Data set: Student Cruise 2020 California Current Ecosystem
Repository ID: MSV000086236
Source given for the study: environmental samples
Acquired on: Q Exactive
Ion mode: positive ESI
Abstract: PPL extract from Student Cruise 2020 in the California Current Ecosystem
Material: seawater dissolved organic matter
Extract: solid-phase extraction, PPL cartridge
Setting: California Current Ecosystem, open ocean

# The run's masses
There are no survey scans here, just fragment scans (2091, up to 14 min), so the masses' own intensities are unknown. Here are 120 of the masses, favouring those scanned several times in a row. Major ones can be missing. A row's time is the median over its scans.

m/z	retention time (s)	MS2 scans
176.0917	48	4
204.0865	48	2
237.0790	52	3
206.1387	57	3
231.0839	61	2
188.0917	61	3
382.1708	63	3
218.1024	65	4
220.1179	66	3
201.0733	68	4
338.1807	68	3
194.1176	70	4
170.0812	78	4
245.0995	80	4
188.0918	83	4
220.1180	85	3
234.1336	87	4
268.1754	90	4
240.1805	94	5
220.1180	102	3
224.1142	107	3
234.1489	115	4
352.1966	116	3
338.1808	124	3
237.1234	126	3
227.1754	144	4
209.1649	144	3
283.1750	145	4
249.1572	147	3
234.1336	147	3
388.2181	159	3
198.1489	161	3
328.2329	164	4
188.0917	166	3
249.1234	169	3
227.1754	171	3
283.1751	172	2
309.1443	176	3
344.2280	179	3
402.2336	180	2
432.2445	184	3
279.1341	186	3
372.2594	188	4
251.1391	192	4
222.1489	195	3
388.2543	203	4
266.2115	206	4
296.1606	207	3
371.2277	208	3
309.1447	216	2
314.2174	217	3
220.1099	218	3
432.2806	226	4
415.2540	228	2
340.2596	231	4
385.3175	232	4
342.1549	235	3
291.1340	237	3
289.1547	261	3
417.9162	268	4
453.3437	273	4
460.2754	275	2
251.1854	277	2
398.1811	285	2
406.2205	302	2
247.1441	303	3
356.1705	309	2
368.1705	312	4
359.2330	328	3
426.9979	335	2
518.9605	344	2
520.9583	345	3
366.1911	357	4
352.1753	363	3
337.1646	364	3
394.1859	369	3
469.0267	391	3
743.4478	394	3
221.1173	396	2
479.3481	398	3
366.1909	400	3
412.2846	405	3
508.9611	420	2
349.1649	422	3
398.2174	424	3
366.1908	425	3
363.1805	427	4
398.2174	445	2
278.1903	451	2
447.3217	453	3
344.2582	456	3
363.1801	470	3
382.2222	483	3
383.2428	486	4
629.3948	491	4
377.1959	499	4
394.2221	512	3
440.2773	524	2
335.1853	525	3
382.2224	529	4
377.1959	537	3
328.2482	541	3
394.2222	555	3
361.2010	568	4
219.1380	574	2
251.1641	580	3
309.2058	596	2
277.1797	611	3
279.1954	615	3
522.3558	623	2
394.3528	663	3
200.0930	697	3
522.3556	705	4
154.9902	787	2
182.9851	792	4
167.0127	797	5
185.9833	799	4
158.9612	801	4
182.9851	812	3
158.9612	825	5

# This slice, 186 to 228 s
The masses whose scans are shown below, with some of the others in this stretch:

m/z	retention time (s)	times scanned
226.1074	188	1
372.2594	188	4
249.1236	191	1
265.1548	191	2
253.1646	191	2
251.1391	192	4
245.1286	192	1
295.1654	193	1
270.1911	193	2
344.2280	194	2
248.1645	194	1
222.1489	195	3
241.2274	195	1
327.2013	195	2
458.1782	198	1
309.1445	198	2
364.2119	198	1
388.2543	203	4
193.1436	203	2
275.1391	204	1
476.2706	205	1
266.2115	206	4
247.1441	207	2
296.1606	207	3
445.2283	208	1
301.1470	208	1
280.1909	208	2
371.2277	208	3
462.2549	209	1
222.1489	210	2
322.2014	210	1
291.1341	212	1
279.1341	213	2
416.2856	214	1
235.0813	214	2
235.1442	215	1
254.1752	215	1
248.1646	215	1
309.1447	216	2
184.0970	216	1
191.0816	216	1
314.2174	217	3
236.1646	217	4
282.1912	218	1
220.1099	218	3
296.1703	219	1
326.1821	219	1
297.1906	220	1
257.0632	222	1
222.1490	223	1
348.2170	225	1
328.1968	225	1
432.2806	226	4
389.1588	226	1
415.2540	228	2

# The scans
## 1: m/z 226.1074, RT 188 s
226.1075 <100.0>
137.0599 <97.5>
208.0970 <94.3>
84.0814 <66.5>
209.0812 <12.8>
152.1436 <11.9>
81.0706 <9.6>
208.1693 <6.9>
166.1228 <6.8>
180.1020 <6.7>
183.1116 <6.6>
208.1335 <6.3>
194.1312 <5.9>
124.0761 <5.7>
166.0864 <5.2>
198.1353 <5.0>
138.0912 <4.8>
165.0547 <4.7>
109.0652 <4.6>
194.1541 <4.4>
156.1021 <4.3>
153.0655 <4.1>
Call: C11H16NO4+; most likely C11H15NO4 as [M+H]+. No structure assigned.
Fragment ions: 81.0706 = C6H9+ (C5H7NO4 lost); 84.0814 = C5H10N+ (C6H6O4 lost); 109.0652 = C7H9O+ (C4H7NO3 lost); 124.0761 = C7H10NO+ (C4H6O3 lost); 137.0599 = C8H9O2+ (C3H7NO2 lost); 138.0912 = C8H12NO+ (C3H4O3 lost); 156.1021 = C8H14NO2+ (C3H2O2 lost); 165.0547 = C9H9O3+ (C2H7NO lost); 166.0864 = C9H12NO2+ (C2H4O2 lost); 180.1020 = C10H14NO2+ (CH2O2 lost); 208.0970 = C11H14NO3+ (H2O lost); 209.0812 = C11H13O4+ (NH3 lost); 226.1075 = precursor

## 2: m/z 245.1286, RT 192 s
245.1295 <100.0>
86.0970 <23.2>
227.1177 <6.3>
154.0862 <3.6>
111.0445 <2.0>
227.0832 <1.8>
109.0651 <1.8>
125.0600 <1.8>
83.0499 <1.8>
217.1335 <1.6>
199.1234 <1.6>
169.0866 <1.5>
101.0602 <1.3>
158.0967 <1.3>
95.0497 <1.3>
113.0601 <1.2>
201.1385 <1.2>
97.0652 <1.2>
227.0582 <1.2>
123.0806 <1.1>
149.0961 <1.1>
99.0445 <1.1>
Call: Composition C14H17N2O2+; not identified further.
Fragment ions: 83.0499 = C5H7O+ (C9H10N2O lost); 86.0970 = C5H12N+ (C9H5NO2 lost); 95.0497 = C6H7O+ (C8H10N2O lost); 97.0652 = C6H9O+ (C8H8N2O lost); 99.0445 = C5H7O2+ (C9H10N2 lost); 101.0602 = C5H9O2+ (C9H8N2 lost); 109.0651 = C7H9O+ (C7H8N2O lost); 111.0445 = C6H7O2+ (C8H10N2 lost); 113.0601 = C6H9O2+ (C8H8N2 lost); 123.0806 = C8H11O+ (C6H6N2O lost); 125.0600 = C7H9O2+ (C7H8N2 lost); 149.0961 = C10H13O+ (C4H4N2O lost); 154.0862 = C8H12NO2+ (C6H5N lost); 158.0967 = C11H12N+ (C3H5NO2 lost); 199.1234 = C13H15N2+ (CH2O2 lost); 201.1385 = C13H17N2+ (CO2 lost); 217.1335 = C13H17N2O+ (CO lost); 227.1177 = C14H15N2O+ (H2O lost); 245.1295 = precursor

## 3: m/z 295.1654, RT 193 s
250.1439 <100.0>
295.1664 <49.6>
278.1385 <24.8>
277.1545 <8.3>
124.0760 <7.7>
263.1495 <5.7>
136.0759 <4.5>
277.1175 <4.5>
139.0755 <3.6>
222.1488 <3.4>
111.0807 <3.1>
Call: Composition C15H23N2O4+; not identified further.
Fragment ions: 124.0760 = C7H10NO+ (C8H13NO3 lost); 136.0759 = C8H10NO+ (C7H13NO3 lost); 250.1439 = C14H20NO3+ (CH3NO lost); 278.1385 = C15H20NO4+ (NH3 lost); 295.1664 = precursor

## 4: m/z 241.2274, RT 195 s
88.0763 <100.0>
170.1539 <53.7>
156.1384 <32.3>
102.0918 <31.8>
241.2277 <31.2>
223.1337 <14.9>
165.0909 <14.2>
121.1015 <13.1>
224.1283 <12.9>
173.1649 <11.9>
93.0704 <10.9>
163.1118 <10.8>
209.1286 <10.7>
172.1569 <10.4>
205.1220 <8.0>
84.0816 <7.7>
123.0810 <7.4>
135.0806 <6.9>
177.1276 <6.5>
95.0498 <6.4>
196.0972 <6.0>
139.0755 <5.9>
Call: Composition C14H29N2O+; not identified further. This scan alone may not settle the call.
Fragment ions: 84.0816 = C5H10N+ (C9H19NO lost); 88.0763 = C4H10NO+ (C10H19N lost); 93.0704 = C7H9+; 95.0498 = C6H7O+; 102.0918 = C5H12NO+ (C9H17N lost); 121.1015 = C9H13+; 123.0810 = C8H11O+; 156.1384 = C9H18NO+ (C5H11N lost); 170.1539 = C10H20NO+ (C4H9N lost); 173.1649 = C9H21N2O+ (C5H8 lost); 241.2277 = precursor

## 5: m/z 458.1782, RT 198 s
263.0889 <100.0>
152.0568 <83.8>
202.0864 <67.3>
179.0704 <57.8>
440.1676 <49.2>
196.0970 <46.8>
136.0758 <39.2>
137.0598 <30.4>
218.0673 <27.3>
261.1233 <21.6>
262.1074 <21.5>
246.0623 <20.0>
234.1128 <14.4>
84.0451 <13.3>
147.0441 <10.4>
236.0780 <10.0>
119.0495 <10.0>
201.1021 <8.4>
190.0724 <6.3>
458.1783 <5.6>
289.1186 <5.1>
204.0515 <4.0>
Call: C20H24N7O6+; most likely C20H23N7O6 as [M+H]+. No structure assigned. Likely class: Carboxylic acids and derivatives.
Fragment ions: 84.0451 = C4H6NO+; 119.0495 = C8H7O+; 136.0758 = C8H10NO+; 137.0598 = C8H9O2+; 147.0441 = C9H7O2+; 179.0704 = C10H11O3+; 196.0970 = C10H14NO3+; 201.1021 = C12H13N2O+; 202.0864 = C12H12NO2+; 234.1128 = C13H16NO3+; 236.0780 = C9H10N5O3+; 246.0623 = C10H8N5O3+; 262.1074 = C14H16NO4+ (C6H8N6O2 lost); 263.0889 = C10H11N6O3+ (C10H13NO3 lost); 289.1186 = C15H17N2O4+ (C5H7N5O2 lost); 440.1676 = C20H22N7O5+ (H2O lost); 458.1783 = precursor

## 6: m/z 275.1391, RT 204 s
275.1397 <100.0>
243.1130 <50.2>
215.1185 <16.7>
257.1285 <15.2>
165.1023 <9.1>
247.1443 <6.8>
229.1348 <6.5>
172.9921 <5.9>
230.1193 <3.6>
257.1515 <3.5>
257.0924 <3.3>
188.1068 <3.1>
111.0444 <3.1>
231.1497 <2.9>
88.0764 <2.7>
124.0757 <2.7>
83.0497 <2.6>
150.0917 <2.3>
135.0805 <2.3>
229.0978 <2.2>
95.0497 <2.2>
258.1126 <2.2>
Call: Composition C15H19N2O3+; not identified further.
Fragment ions: 83.0497 = C5H7O+ (C10H12N2O2 lost); 88.0764 = C4H10NO+ (C11H9NO2 lost); 95.0497 = C6H7O+ (C9H12N2O2 lost); 111.0444 = C6H7O2+ (C9H12N2O lost); 124.0757 = C7H10NO+ (C8H9NO2 lost); 135.0805 = C9H11O+ (C6H8N2O2 lost); 150.0917 = C9H12NO+ (C6H7NO2 lost); 165.1023 = C9H13N2O+ (C6H6O2 lost); 188.1068 = C12H14NO+ (C3H5NO2 lost); 215.1185 = C13H15N2O+ (C2H4O2 lost); 229.0978 = C13H13N2O2+ (C2H6O lost); 229.1348 = C14H17N2O+ (CH2O2 lost); 230.1193 = C14H16NO2+ (CH3NO lost); 231.1497 = C14H19N2O+ (CO2 lost); 243.1130 = C14H15N2O2+ (CH4O lost); 247.1443 = C14H19N2O2+ (CO lost); 257.1285 = C15H17N2O2+ (H2O lost); 258.1126 = C15H16NO3+ (NH3 lost); 275.1397 = precursor

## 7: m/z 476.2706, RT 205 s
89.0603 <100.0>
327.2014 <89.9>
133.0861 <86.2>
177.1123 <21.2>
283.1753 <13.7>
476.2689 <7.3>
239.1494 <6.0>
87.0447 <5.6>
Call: C19H42NO12+; most likely C19H38O12 as [M+NH4]+. No structure assigned.
Fragment ions: 87.0447 = C4H7O2+; 89.0603 = C4H9O2+; 177.1123 = C8H17O4+; 239.1494 = C10H23O6+; 283.1753 = C12H27O7+ (C7H15NO5 lost); 327.2014 = C14H31O8+ (C5H11NO4 lost); 476.2689 = precursor
Ranked candidates for C19H38O12 [M+NH4]+: OCCOCCOCCOCCOCCOCCOCCOC1OCC(O)C(O)C1O (in silico), p=0.14; OCCOCCOCCOCCOCCOCCOCCOC1OC(CO)C(O)C1O (in silico), p=0.03; none of these, p=0.83

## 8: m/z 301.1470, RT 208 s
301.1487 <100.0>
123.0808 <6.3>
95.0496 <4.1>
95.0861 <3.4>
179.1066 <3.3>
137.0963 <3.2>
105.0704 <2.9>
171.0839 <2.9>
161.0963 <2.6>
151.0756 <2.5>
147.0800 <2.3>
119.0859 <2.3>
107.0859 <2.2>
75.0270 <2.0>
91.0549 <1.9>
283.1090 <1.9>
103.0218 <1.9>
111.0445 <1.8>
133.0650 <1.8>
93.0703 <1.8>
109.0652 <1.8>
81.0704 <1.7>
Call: Formula candidates: C15H25O4S+ 0.78. Under C15H25O4S+: peaks explained: 179.1066 C11H15O2+, 171.0839 C9H15OS+, 161.0963 C11H13O+, 151.0756 C9H11O2+, 147.0800 C10H11O+, 137.0963 C9H13O+, 133.0650 C9H9O+, 123.0808 C8H11O+, 119.0859 C9H11+, 111.0445 C6H7O2+, 109.0652 C7H9O+, 107.0859 C8H11+, 105.0704 C8H9+, 103.0218 C4H7OS+, 95.0861 C7H11+, 95.0496 C6H7O+, 93.0703 C7H9+, 91.0549 C7H7+, 81.0704 C6H9+, 75.0270 C3H7S+. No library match.

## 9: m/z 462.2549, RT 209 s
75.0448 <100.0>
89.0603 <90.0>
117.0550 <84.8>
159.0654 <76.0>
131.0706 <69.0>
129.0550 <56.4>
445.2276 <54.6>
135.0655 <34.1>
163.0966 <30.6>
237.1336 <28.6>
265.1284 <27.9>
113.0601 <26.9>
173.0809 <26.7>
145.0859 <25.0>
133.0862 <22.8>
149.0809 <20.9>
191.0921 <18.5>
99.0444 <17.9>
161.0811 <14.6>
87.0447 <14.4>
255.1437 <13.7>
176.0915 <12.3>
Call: C18H40NO12+; most likely C18H36O12 as [M+NH4]+. No structure assigned.
Fragment ions: 75.0448 = C3H7O2+; 87.0447 = C4H7O2+; 89.0603 = C4H9O2+; 99.0444 = C5H7O2+; 113.0601 = C6H9O2+; 117.0550 = C5H9O3+; 129.0550 = C6H9O3+; 131.0706 = C6H11O3+; 135.0655 = C5H11O4+; 145.0859 = C7H13O3+; 149.0809 = C6H13O4+; 159.0654 = C7H11O4+; 161.0811 = C7H13O4+; 163.0966 = C7H15O4+; 173.0809 = C8H13O4+; 176.0915 = C7H14NO4+; 191.0921 = C8H15O5+; 237.1336 = C10H21O6+; 255.1437 = C10H23O7+

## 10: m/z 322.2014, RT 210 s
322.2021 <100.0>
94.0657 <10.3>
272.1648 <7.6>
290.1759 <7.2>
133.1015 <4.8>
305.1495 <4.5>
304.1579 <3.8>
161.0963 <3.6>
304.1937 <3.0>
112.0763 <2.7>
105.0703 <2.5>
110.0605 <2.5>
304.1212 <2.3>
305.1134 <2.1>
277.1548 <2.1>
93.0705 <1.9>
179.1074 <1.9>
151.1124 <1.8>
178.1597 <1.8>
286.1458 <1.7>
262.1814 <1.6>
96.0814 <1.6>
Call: Composition C18H28NO4+; not identified further.
Fragment ions: 93.0705 = C7H9+; 94.0657 = C6H8N+; 96.0814 = C6H10N+; 105.0703 = C8H9+; 110.0605 = C6H8NO+; 112.0763 = C6H10NO+; 151.1124 = C10H15O+ (C8H13NO3 lost); 161.0963 = C11H13O+ (C7H15NO3 lost); 178.1597 = C12H20N+ (C6H8O4 lost); 179.1074 = C11H15O2+ (C7H13NO2 lost); 262.1814 = C16H24NO2+ (C2H4O2 lost); 272.1648 = C17H22NO2+; 290.1759 = C17H24NO3+ (CH4O lost); 322.2021 = precursor

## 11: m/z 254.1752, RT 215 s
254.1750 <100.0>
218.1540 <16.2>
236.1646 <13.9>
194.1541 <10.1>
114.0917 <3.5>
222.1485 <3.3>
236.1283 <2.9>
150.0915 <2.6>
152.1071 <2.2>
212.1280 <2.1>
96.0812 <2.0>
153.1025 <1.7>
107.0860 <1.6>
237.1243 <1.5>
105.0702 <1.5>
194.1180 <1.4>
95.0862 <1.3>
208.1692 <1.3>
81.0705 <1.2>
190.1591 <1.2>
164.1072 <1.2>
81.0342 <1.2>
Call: C14H24NO3+; most likely C14H23NO3 as [M+H]+. No structure assigned.
Fragment ions: 81.0342 = C5H5O+ (C9H19NO2 lost); 81.0705 = C6H9+ (C8H15NO3 lost); 95.0862 = C7H11+ (C7H13NO3 lost); 96.0812 = C6H10N+ (C8H14O3 lost); 105.0702 = C8H9+ (C6H15NO3 lost); 107.0860 = C8H11+ (C6H13NO3 lost); 114.0917 = C6H12NO+ (C8H12O2 lost); 150.0915 = C9H12NO+ (C5H12O2 lost); 152.1071 = C9H14NO+ (C5H10O2 lost); 164.1072 = C10H14NO+ (C4H10O2 lost); 190.1591 = C13H20N+ (CH2O2 + H2O lost); 194.1180 = C11H16NO2+ (C3H8O lost); 194.1541 = C12H20NO+ (C2H4O2 lost); 212.1280 = C11H18NO3+ (C3H6 lost); 218.1540 = C14H20NO+ (2 H2O lost); 236.1646 = C14H22NO2+ (H2O lost); 254.1750 = precursor

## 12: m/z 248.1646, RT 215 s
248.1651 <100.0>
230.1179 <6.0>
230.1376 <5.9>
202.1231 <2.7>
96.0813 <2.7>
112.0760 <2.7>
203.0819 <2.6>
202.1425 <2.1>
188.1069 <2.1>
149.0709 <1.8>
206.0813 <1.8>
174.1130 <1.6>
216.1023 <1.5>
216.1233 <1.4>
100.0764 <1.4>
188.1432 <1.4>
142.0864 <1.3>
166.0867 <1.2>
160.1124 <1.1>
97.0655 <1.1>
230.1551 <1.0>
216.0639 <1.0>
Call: Best ion formula, uncertain: C15H22NO2+.
Fragment ions: 96.0813 = C6H10N+ (C9H12O2 lost); 97.0655 = C6H9O+ (C9H13NO lost); 100.0764 = C5H10NO+ (C10H12O lost); 112.0760 = C6H10NO+ (C9H12O lost); 142.0864 = C7H12NO2+ (C8H10 lost); 160.1124 = C11H14N+ (C4H8O2 lost); 166.0867 = C9H12NO2+ (C6H10 lost); 188.1069 = C12H14NO+ (C3H8O lost); 188.1432 = C13H18N+ (C2H4O2 lost); 202.1231 = C13H16NO+ (C2H6O lost); 230.1551 = C15H20NO+ (H2O lost); 248.1651 = precursor

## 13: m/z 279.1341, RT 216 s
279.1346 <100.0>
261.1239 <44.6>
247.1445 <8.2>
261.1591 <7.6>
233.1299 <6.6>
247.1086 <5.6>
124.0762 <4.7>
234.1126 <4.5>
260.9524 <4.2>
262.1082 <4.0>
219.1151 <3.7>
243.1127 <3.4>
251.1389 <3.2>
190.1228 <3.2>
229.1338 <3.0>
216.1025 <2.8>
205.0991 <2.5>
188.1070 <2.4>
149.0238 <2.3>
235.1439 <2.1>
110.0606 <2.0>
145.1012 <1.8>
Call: Composition C14H19N2O4+; not identified further.
Fragment ions: 110.0606 = C6H8NO+ (C8H11NO3 lost); 124.0762 = C7H10NO+ (C7H9NO3 lost); 145.1012 = C11H13+ (C3H6N2O4 lost); 149.0238 = C8H5O3+ (C6H14N2O lost); 188.1070 = C12H14NO+ (C2H5NO3 lost); 190.1228 = C12H16NO+ (C2H3NO3 lost); 216.1025 = C13H14NO2+ (CH5NO2 lost); 233.1299 = C13H17N2O2+ (CH2O2 lost); 234.1126 = C13H16NO3+ (CH3NO lost); 235.1439 = C13H19N2O2+ (CO2 lost); 243.1127 = C14H15N2O2+ (2 H2O lost); 247.1086 = C13H15N2O3+ (CH4O lost); 251.1389 = C13H19N2O3+ (CO lost); 261.1239 = C14H17N2O3+ (H2O lost); 262.1082 = C14H16NO4+ (NH3 lost); 279.1346 = precursor

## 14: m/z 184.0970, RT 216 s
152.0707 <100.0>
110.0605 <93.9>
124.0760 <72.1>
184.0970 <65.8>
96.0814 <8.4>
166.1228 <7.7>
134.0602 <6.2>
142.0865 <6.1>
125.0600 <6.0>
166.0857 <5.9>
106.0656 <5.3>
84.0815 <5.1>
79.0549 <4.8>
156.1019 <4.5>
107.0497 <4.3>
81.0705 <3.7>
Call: C9H14NO3+; most likely C9H13NO3 as [M+H]+. No structure assigned.
Fragment ions: 79.0549 = C6H7+ (C3H7NO3 lost); 84.0815 = C5H10N+ (C4H4O3 lost); 96.0814 = C6H10N+ (C3H4O3 lost); 106.0656 = C7H8N+ (C2H6O3 lost); 107.0497 = C7H7O+ (C2H7NO2 lost); 110.0605 = C6H8NO+ (C3H6O2 lost); 124.0760 = C7H10NO+ (C2H4O2 lost); 125.0600 = C7H9O2+ (C2H5NO lost); 134.0602 = C8H8NO+; 142.0865 = C7H12NO2+ (C2H2O lost); 152.0707 = C8H10NO2+ (CH4O lost); 156.1019 = C8H14NO2+ (CO lost); 184.0970 = precursor

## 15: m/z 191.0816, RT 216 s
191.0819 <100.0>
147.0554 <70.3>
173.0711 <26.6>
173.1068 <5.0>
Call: Composition C10H11N2O2+; not identified further.
Fragment ions: 147.0554 = C8H7N2O+ (C2H4O lost); 173.0711 = C10H9N2O+ (H2O lost); 191.0819 = precursor

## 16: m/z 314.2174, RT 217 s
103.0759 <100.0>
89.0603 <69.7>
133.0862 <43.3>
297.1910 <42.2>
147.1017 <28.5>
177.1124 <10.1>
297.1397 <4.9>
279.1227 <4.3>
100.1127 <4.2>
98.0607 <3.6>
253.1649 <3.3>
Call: [M+NH4]+ of C13H28O7, probably hexaethylene glycol monomethyl ether, COCCOCCOCCOCCOCCOCCO.
Fragment ions: 89.0603 = C4H9O2+; 103.0759 = C5H11O2+ (*CCOCCOC); 147.1017 = C7H15O3+ (*CCOCCOCCOC); 297.1910 = C13H29O7+ (NH3 lost)
Ranked candidates for C13H28O7 [M+NH4]+: hexaethylene glycol monomethyl ether, COCCOCCOCCOCCOCCOCCO, p=0.80; none of these, p=0.20

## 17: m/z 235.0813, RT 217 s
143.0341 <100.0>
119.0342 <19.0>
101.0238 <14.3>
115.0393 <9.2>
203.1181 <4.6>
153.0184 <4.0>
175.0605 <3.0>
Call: C9H15O7+; most likely C9H14O7 as [M+H]+. No structure assigned. Likely class: Carboxylic acids and derivatives.
Fragment ions: 101.0238 = C4H5O3+ (C5H10O4 lost); 115.0393 = C5H7O3+ (C4H8O4 lost); 119.0342 = C4H7O4+ (C5H8O3 lost); 143.0341 = C6H7O4+ (C3H8O3 lost); 153.0184 = C7H5O4+

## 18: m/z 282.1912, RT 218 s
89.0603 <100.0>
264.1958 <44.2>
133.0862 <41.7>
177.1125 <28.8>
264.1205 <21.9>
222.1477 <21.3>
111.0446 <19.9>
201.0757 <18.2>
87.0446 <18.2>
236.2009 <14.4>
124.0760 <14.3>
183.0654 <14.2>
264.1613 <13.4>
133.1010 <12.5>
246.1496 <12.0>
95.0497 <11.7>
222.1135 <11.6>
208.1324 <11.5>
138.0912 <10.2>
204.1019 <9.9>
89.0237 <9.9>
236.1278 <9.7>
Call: Best ion formula, uncertain: C12H28NO6+.
Fragment ions: 87.0446 = C4H7O2+; 89.0237 = C3H5O3+; 89.0603 = C4H9O2+ (C8H19NO4 lost); 95.0497 = C6H7O+; 111.0446 = C6H7O2+; 124.0760 = C7H10NO+; 138.0912 = C8H12NO+; 177.1125 = C8H17O4+ (C4H11NO2 lost)

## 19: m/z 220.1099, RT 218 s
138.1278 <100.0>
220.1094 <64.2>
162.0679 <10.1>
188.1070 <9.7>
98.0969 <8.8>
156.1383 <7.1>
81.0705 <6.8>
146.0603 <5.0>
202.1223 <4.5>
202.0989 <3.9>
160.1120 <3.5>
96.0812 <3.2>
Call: C9H19NO3P+; most likely C9H18NO3P as [M+H]+. No structure assigned. This scan alone may not settle the call.
Fragment ions: 81.0705 = C6H9+ (C3H10NO3P lost); 98.0969 = C6H12N+ (C3H7O3P lost); 138.1278 = C9H16N+ (H3O3P lost); 220.1094 = precursor

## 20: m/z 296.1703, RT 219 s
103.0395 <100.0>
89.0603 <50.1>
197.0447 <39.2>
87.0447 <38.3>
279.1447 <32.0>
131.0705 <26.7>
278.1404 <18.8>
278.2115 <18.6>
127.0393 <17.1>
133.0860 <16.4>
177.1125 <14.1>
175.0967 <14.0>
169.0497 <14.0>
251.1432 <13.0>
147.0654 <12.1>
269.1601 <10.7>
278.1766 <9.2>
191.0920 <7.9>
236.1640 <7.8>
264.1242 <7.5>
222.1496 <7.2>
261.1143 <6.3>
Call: Best ion formula, uncertain: C12H26NO7+.
Fragment ions: 87.0447 = C4H7O2+; 89.0603 = C4H9O2+; 103.0395 = C4H7O3+ (C8H19NO4 lost); 127.0393 = C6H7O3+; 131.0705 = C6H11O3+ (C6H15NO4 lost); 147.0654 = C6H11O4+ (C6H15NO3 lost); 175.0967 = C8H15O4+ (C4H11NO3 lost); 177.1125 = C8H17O4+ (C4H9NO3 lost); 191.0920 = C8H15O5+ (C4H11NO2 lost); 269.1601 = C11H25O7+ (HCN lost); 279.1447 = C12H23O7+ (NH3 lost)

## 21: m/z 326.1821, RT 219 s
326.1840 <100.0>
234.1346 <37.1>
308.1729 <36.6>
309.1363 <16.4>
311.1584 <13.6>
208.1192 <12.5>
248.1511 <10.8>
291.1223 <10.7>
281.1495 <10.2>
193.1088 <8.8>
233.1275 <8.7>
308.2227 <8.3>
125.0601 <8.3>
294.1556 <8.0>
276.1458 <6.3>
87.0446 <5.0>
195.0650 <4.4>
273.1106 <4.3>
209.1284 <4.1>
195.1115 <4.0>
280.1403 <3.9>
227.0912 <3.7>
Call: C14H24N5O4+; most likely C14H23N5O4 as [M+H]+. No structure assigned.
Fragment ions: 87.0446 = C4H7O2+; 125.0601 = C7H9O2+; 193.1088 = C9H13N4O+ (C5H11NO3 lost); 195.0650 = C10H11O4+ (C4H13N5 lost); 195.1115 = C8H13N5O+•; 208.1192 = C9H14N5O+ (C5H10O3 lost); 209.1284 = C11H17N2O2+ (C3H7N3O2 lost); 227.0912 = C9H13N3O4+•; 233.1275 = C11H15N5O+•; 248.1511 = C12H18N5O+ (C2H6O3 lost); 276.1458 = C13H18N5O2+; 280.1403 = C12H18N5O3+ (C2H6O lost); 308.1729 = C14H22N5O3+ (H2O lost); 326.1840 = precursor

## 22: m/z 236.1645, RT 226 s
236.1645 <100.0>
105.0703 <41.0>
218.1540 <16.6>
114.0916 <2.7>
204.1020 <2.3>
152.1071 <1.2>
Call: Composition C14H22NO2+; not identified further.
Fragment ions: 105.0703 = C8H9+ (C6H13NO2 lost); 114.0916 = C6H12NO+ (C8H10O lost); 218.1540 = C14H20NO+ (H2O lost); 236.1645 = precursor

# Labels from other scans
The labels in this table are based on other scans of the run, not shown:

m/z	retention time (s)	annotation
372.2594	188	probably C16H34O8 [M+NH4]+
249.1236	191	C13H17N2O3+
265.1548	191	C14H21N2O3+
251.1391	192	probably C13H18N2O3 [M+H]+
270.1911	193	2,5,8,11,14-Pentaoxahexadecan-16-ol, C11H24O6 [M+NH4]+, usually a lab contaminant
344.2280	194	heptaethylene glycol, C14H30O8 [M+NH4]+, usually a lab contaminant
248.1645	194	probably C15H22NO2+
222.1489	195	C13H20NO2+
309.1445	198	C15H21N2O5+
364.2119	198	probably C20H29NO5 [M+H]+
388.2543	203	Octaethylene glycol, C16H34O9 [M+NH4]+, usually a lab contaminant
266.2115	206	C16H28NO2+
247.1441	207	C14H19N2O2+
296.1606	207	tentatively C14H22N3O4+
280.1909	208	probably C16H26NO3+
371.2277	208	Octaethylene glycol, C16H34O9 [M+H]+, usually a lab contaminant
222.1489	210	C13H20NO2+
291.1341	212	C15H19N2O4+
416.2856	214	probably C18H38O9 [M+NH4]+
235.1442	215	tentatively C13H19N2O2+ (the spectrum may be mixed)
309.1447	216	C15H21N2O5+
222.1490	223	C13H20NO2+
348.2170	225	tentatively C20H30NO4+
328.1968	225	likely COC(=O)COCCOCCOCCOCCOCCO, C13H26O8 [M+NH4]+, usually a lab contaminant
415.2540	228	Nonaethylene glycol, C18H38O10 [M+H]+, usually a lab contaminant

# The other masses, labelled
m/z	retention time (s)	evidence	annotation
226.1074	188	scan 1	probably C11H15NO4 [M+H]+
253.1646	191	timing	probably [M+H]+ of the molecule that gives 270.1911 (2,5,8,11,14-Pentaoxahexadecan-16-ol), usually a lab contaminant
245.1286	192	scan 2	C14H17N2O2+
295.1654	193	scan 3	C15H23N2O4+
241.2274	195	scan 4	probably C14H29N2O+
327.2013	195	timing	probably [M+H]+ of the molecule that gives 344.2280 (heptaethylene glycol), usually a lab contaminant
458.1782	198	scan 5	probably C20H23N7O6 [M+H]+
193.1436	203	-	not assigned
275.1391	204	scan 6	C15H19N2O3+
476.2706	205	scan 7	probably C19H38O12 [M+NH4]+
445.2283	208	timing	probably [M+H]+ of the molecule that gives 462.2549 (C18H36O12)
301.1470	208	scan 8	not assigned
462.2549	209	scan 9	probably C18H36O12 [M+NH4]+
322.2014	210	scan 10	C18H28NO4+
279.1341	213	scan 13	C14H19N2O4+
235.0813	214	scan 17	probably C9H14O7 [M+H]+
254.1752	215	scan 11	probably C14H23NO3 [M+H]+
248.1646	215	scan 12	tentatively C15H22NO2+
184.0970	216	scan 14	probably C9H13NO3 [M+H]+
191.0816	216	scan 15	C10H11N2O2+
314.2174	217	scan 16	likely hexaethylene glycol monomethyl ether, C13H28O7 [M+NH4]+, usually a lab contaminant
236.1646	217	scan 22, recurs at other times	C14H22NO2+ (perhaps background, or a peak's tail)
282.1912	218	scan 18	tentatively C12H28NO6+, in a PEG-type series, so probably a contaminant
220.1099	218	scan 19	probably C9H18NO3P [M+H]+
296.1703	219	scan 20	tentatively C12H26NO7+
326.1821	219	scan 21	probably C14H23N5O4 [M+H]+
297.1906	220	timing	probably [M+H]+ of the molecule that gives 314.2174 (likely hexaethylene glycol monomethyl ether), usually a lab contaminant
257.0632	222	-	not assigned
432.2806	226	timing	probably [M+NH4]+ of the molecule that gives 415.2540 (Nonaethylene glycol), usually a lab contaminant
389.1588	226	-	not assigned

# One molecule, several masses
- At 193 s, 2 masses probably come from one molecule, 2,5,8,11,14-Pentaoxahexadecan-16-ol (C11H24O6), usually a lab contaminant: 270.1911 [M+NH4]+ and 253.1646 [M+H]+.
- At 194 s, 2 masses probably come from one molecule, heptaethylene glycol (C14H30O8), usually a lab contaminant: 344.2280 [M+NH4]+ and 327.2013 [M+H]+.
- At 209 s, 2 masses probably come from one molecule, C18H36O12: 462.2549 [M+NH4]+ and 445.2283 [M+H]+.
- At 217 s, 2 masses probably come from one molecule, likely hexaethylene glycol monomethyl ether (C13H28O7), usually a lab contaminant: 314.2174 [M+NH4]+ and 297.1906 [M+H]+.
- At 228 s, 2 masses probably come from one molecule, Nonaethylene glycol (C18H38O10), usually a lab contaminant: 415.2540 [M+H]+ and 432.2806 [M+NH4]+.